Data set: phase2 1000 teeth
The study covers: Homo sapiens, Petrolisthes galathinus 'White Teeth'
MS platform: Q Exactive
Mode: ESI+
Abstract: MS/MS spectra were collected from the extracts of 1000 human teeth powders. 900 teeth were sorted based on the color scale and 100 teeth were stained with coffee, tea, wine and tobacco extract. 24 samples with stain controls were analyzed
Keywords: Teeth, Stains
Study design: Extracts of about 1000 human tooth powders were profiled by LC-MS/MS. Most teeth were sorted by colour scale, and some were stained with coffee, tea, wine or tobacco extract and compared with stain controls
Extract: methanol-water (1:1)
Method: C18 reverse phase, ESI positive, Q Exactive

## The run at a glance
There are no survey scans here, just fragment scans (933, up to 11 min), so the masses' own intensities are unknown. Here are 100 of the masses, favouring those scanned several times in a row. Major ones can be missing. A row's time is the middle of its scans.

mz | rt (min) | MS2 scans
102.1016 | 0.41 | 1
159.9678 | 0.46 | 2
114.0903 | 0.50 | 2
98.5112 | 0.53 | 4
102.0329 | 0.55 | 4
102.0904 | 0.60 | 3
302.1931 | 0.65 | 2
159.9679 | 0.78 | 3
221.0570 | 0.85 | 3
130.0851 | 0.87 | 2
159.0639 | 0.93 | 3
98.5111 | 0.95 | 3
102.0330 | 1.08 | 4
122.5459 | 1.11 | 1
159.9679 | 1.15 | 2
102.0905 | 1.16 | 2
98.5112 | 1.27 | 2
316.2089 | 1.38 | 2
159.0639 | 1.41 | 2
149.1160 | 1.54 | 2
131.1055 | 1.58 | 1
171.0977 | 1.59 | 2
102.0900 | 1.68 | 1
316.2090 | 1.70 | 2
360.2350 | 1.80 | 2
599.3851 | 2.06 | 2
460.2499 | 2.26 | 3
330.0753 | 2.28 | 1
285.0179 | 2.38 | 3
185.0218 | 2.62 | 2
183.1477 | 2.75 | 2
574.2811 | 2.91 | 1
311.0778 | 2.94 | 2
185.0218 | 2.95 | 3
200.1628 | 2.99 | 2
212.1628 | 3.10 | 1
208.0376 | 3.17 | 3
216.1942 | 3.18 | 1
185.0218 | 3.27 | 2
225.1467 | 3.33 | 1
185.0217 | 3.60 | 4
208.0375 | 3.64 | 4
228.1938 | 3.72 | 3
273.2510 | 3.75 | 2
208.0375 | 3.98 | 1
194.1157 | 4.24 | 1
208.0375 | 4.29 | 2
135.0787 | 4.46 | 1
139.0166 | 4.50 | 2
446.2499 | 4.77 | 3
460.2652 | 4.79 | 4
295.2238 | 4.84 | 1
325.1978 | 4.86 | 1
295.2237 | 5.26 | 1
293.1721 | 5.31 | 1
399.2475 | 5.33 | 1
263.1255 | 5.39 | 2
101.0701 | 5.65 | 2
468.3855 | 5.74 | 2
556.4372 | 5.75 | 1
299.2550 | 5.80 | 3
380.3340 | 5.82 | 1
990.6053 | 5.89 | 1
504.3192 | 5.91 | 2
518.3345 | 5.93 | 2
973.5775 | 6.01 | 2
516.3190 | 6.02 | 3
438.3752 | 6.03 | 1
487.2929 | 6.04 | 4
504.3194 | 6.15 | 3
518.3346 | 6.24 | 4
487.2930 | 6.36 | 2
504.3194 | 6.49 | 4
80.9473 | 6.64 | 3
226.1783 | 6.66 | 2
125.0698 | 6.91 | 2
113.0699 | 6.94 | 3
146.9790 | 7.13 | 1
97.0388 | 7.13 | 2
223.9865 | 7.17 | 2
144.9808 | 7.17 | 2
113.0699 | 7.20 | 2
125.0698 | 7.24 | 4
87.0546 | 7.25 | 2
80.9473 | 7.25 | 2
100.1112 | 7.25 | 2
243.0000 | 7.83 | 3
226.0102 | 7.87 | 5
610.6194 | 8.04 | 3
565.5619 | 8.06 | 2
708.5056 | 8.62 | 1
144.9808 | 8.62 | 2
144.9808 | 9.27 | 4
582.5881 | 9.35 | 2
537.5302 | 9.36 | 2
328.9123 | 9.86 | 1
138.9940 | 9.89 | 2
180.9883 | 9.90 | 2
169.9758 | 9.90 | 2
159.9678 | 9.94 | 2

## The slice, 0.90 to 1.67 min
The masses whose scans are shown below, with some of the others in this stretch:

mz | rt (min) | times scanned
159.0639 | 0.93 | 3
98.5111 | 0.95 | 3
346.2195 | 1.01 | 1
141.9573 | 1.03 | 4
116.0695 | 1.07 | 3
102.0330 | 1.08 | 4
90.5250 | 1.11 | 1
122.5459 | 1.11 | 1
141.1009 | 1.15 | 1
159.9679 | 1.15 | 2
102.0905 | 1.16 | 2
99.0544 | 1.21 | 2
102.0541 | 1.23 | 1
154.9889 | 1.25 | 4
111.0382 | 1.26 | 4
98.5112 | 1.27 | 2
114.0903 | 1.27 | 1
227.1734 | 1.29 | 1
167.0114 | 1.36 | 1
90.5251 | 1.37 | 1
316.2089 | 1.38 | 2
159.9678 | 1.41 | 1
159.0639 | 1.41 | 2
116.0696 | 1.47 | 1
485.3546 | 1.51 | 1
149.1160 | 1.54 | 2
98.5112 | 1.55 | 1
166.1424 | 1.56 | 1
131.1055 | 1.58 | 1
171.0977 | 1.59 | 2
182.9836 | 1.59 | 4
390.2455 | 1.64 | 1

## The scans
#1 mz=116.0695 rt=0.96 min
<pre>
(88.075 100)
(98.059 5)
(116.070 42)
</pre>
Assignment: Likely formula C5H9NO2 ([M+H]+, ion C5H10NO2+). Confidence 0.87.
Annotated peaks: m/z 116.070 C5H10NO2+ (precursor); m/z 98.059 C5H8NO+; m/z 88.075 C4H10NO+

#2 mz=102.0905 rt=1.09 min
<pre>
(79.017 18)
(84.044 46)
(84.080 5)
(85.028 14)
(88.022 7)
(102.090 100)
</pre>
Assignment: Ion formula C5H12NO+; adduct and structure open.

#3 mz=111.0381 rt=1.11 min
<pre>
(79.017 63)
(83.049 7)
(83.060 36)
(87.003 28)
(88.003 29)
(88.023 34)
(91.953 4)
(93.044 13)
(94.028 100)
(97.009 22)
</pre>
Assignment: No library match. Formula: undetermined.

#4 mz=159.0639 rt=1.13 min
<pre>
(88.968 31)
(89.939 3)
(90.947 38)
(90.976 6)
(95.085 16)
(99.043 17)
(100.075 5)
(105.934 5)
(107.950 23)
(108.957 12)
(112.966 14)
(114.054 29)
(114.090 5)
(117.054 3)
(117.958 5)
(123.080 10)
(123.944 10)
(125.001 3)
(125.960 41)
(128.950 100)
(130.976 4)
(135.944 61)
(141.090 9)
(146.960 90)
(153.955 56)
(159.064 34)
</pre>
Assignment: Reads as inorganic or metal-containing ion. Confidence 0.80.

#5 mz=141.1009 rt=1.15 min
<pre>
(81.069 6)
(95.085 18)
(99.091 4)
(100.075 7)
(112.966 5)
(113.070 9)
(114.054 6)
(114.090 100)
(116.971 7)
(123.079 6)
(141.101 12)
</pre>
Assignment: Likely formula C7H12N2O ([M+H]+, ion C7H13N2O+). Confidence 0.80.
Annotated peaks: m/z 141.101 C7H13N2O+ (precursor); m/z 114.090 C6H12NO+; m/z 113.070 C5H9N2O+; m/z 100.075 C5H10NO+; m/z 99.091 C5H11N2+; m/z 81.069 C6H9+

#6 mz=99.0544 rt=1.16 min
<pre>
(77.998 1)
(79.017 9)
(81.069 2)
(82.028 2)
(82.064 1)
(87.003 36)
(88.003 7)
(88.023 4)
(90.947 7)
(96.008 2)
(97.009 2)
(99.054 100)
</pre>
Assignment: Ion formula C4H7N2O+; adduct and structure open. This scan alone may not settle the call.

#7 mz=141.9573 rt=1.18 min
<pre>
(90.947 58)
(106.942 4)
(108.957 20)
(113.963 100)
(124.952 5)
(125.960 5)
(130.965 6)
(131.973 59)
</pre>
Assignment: Likely iron adduct ion: FeC3H4NO2+. Confidence 0.97.

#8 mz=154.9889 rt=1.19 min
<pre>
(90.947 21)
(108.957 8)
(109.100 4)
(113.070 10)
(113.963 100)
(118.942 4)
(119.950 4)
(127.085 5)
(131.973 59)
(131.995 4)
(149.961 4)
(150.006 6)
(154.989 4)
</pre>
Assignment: Reads as inorganic or metal-containing ion. Confidence 0.80.

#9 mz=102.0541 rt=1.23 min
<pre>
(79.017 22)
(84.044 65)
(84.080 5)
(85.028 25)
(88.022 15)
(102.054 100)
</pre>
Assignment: Likely formula C4H7NO2 ([M+H]+, ion C4H8NO2+). Confidence 0.99.
Chance of each structure: .gamma.-Amino-.beta.-hydroxybutyric acid, NCC(O)CC(=O)O as [M+H-H2O]+ 0.19; 4-aminobut-2-enoic acid, NCC=CC(=O)O as [M+H]+ 0.04; 3-iminobutanoic acid, CC(=N)CC(=O)O as [M+H]+ 0.03; something else 0.74
Annotated peaks: m/z 102.054 C4H8NO2+ (precursor); m/z 85.028 C4H5O2+; m/z 84.044 C4H6NO+

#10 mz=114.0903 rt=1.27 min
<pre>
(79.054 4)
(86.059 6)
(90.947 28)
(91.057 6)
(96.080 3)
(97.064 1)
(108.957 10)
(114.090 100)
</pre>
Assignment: Ion formula C6H12NO+; adduct and structure open.

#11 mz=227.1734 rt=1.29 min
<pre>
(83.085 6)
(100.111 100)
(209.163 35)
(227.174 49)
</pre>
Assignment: [M+H]+ of C12H22N2O2; best candidate, uncertain: 1,8-diazacyclotetradecane-2,7-dione, O=C1CCCCC(=O)NCCCCCCN1. Confidence 0.65.
Chance of each structure for C12H22N2O2 [M+H]+: 1,8-diazacyclotetradecane-2,7-dione, O=C1CCCCC(=O)NCCCCCCN1 0.65; something else 0.35
Annotated peaks: m/z 227.174 C12H23N2O2+ (precursor); m/z 209.163 C12H21N2O+; m/z 100.111 C6H14N+; m/z 83.085 C6H11+

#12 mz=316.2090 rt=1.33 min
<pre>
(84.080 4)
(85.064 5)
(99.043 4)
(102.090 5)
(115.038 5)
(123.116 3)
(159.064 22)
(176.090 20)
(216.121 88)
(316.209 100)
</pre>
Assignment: [M+H]+ of C16H29NO5; best candidate, uncertain: COC(=O)CCC(=O)OCCN1C(C)(C)CC(O)CC1(C)C. Confidence 0.66.
Chance of each structure for C16H29NO5 [M+H]+: COC(=O)CCC(=O)OCCN1C(C)(C)CC(O)CC1(C)C 0.66; C=C(CC(=O)OC)OOCCN1C(C)(C)CC(O)CC1(C)C 0.06; COC(=O)CCC(=O)OCCN1C(C)(C)CCC(O)C1(C)C 0.03; something else 0.25
Annotated peaks: m/z 316.209 C16H30NO5+ (precursor); m/z 216.121 C10H18NO4+; m/z 176.090 C7H14NO4+; m/z 159.064 C7H11O4+; m/z 115.038 C5H7O3+; m/z 102.090 C5H12NO+; m/z 99.043 C5H7O2+; m/z 85.064 C5H9O+; m/z 84.080 C5H10N+

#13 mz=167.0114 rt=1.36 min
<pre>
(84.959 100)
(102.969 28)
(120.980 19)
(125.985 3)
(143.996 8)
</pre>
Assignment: Reads as inorganic or metal-containing ion. Confidence 0.80.

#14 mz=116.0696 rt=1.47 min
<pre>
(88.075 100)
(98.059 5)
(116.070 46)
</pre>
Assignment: Likely formula C5H9NO2 ([M+H]+, ion C5H10NO2+). Confidence 0.87.
Annotated peaks: m/z 116.070 C5H10NO2+ (precursor); m/z 98.059 C5H8NO+; m/z 88.075 C4H10NO+

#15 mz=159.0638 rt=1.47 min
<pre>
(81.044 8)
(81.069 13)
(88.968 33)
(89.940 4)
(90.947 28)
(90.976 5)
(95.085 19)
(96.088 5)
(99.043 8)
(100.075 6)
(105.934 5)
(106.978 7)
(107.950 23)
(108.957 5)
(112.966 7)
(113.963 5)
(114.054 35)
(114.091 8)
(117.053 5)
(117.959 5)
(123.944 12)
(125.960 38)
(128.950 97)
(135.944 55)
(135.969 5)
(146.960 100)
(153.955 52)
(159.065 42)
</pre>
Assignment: Reads as inorganic or metal-containing ion. Confidence 0.80.

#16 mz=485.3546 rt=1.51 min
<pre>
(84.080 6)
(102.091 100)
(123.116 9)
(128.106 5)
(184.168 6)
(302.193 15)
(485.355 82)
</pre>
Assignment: [M+H]+ of C26H48N2O6, probably CC1(C)CC(OC(=O)CCC(=O)OC2CC(C)(C)N(CCO)C(C)(C)C2)CC(C)(C)N1CCO. Confidence 0.72. Likely class: Piperidines.
Chance of each structure for C26H48N2O6 [M+H]+: CC1(C)CC(OC(=O)CCC(=O)OC2CC(C)(C)N(CCO)C(C)(C)C2)CC(C)(C)N1CCO 0.72; CCON1C(C)(C)CC(OC(=O)CCC(=O)OC2CC(C)(C)N(OCC)C(C)(C)C2)CC1(C)C 0.04; something else 0.24
Annotated peaks: m/z 485.355 C26H49N2O6+ (precursor); m/z 302.193 C15H28NO5+ from *OC(=O)CCC(=O)OC1CC(C)(C)N(CCO)C(C)(C)C1; m/z 184.168 C11H22NO+ from *C1CC(C)(C)N(CCO)C(C)(C)C1; m/z 128.106 C7H14NO+; m/z 123.116 C9H15+; m/z 102.091 C5H12NO+; m/z 84.080 C5H10N+ tetrahydropyridinium (piperidine type)

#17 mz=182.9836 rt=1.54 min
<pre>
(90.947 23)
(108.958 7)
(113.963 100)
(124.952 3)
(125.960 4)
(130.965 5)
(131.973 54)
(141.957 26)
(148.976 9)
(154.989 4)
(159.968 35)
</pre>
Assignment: Reads as inorganic or metal-containing ion. Confidence 0.80.

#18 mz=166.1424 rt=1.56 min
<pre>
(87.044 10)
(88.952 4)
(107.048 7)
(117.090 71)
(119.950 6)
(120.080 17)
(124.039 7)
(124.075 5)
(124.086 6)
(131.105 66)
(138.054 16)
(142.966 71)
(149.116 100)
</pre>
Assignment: Likely formula C7H16O3 ([M+NH4]+, ion C7H20NO3+). Confidence 0.79.
Chance of each structure for C7H16O3 [M+NH4]+: 3-(3-methoxypropoxy)propan-1-ol, COCCCOCCCO 0.06; 1-(2-methoxypropoxy)propan-2-ol, COC(C)COCC(C)O 0.04; 1-ethoxy-2-(2-methoxyethoxy)ethane, CCOCCOCCOC 0.03; something else 0.87
Annotated peaks: m/z 149.116 C7H17O3+; m/z 131.105 C7H15O2+; m/z 117.090 C6H13O2+; m/z 87.044 C4H7O2+

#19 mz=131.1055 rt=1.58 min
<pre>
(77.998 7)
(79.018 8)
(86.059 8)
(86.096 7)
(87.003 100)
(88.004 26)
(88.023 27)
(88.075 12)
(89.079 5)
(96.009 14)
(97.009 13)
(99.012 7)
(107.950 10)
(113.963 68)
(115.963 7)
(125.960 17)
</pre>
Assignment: Best ion formula, uncertain: C7H15O2+. Much of the strong signal is not assigned to this ion.

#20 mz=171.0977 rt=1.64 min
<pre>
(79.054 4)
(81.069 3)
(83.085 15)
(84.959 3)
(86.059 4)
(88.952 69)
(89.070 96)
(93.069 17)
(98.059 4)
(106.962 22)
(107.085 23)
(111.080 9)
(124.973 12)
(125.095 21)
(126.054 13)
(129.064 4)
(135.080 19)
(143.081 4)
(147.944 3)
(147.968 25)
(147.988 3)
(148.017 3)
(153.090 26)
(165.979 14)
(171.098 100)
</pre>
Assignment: Comes out with scan 18, and together they fit one molecule, C7H16O3, as [M+NH4]+ there and [M+Na]+ here. The ion is then C7H16NaO3+.

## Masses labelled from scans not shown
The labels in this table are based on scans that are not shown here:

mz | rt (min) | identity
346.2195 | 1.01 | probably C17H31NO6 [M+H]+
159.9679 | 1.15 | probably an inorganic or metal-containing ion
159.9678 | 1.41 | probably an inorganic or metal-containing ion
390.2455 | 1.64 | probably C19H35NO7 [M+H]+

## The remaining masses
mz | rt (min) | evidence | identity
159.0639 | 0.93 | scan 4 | probably an inorganic or metal-containing ion
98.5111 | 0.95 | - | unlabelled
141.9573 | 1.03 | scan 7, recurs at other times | probably an iron adduct ion (perhaps background, or a peak's tail)
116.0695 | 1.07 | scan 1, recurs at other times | probably C5H9NO2 [M+H]+ (perhaps background, or a peak's tail)
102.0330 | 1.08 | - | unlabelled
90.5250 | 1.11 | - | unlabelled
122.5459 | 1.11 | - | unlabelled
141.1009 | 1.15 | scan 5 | probably C7H12N2O [M+H]+
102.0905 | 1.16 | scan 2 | probably C5H12NO+
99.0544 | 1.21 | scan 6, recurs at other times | probably C4H7N2O+ (perhaps background, or a peak's tail)
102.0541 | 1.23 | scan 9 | probably C4H7NO2 [M+H]+
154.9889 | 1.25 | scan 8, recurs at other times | probably an inorganic or metal-containing ion (perhaps background, or a peak's tail)
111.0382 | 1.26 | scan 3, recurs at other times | unlabelled (perhaps background, or a peak's tail)
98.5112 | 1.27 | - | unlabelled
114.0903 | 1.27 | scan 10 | probably C6H12NO+
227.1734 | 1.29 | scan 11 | tentatively 1,8-diazacyclotetradecane-2,7-dione, C12H22N2O2 [M+H]+, usually a lab contaminant
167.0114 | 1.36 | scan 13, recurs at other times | probably an inorganic or metal-containing ion (perhaps background, or a peak's tail)
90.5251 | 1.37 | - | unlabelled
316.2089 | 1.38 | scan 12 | tentatively COC(=O)CCC(=O)OCCN1C(C)(C)CC(O)CC1(C)C, C16H29NO5 [M+H]+, usually a lab contaminant
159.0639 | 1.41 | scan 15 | probably an inorganic or metal-containing ion
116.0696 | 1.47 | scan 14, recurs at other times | probably C5H9NO2 [M+H]+ (perhaps background, or a peak's tail)
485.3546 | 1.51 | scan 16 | likely CC1(C)CC(OC(=O)CCC(=O)OC2CC(C)(C)N(CCO)C(C)(C)C2)CC(C)(C)N1CCO, C26H48N2O6 [M+H]+, usually a lab contaminant
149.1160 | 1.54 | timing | probably [M+H]+ of the molecule that gives 166.1424 (C7H16O3)
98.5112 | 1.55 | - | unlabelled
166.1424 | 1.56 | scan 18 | probably C7H16O3 [M+NH4]+
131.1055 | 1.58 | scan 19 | tentatively C7H15O2+ (the spectrum may be mixed)
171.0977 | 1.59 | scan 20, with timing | probably [M+Na]+ of the molecule that gives 166.1424 (C7H16O3)
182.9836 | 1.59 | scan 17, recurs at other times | probably an inorganic or metal-containing ion (perhaps background, or a peak's tail)

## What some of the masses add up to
- At 1.56 min, 3 masses probably come from one molecule, C7H16O3: 166.1424 [M+NH4]+, 149.1160 [M+H]+ and 171.0977 [M+Na]+.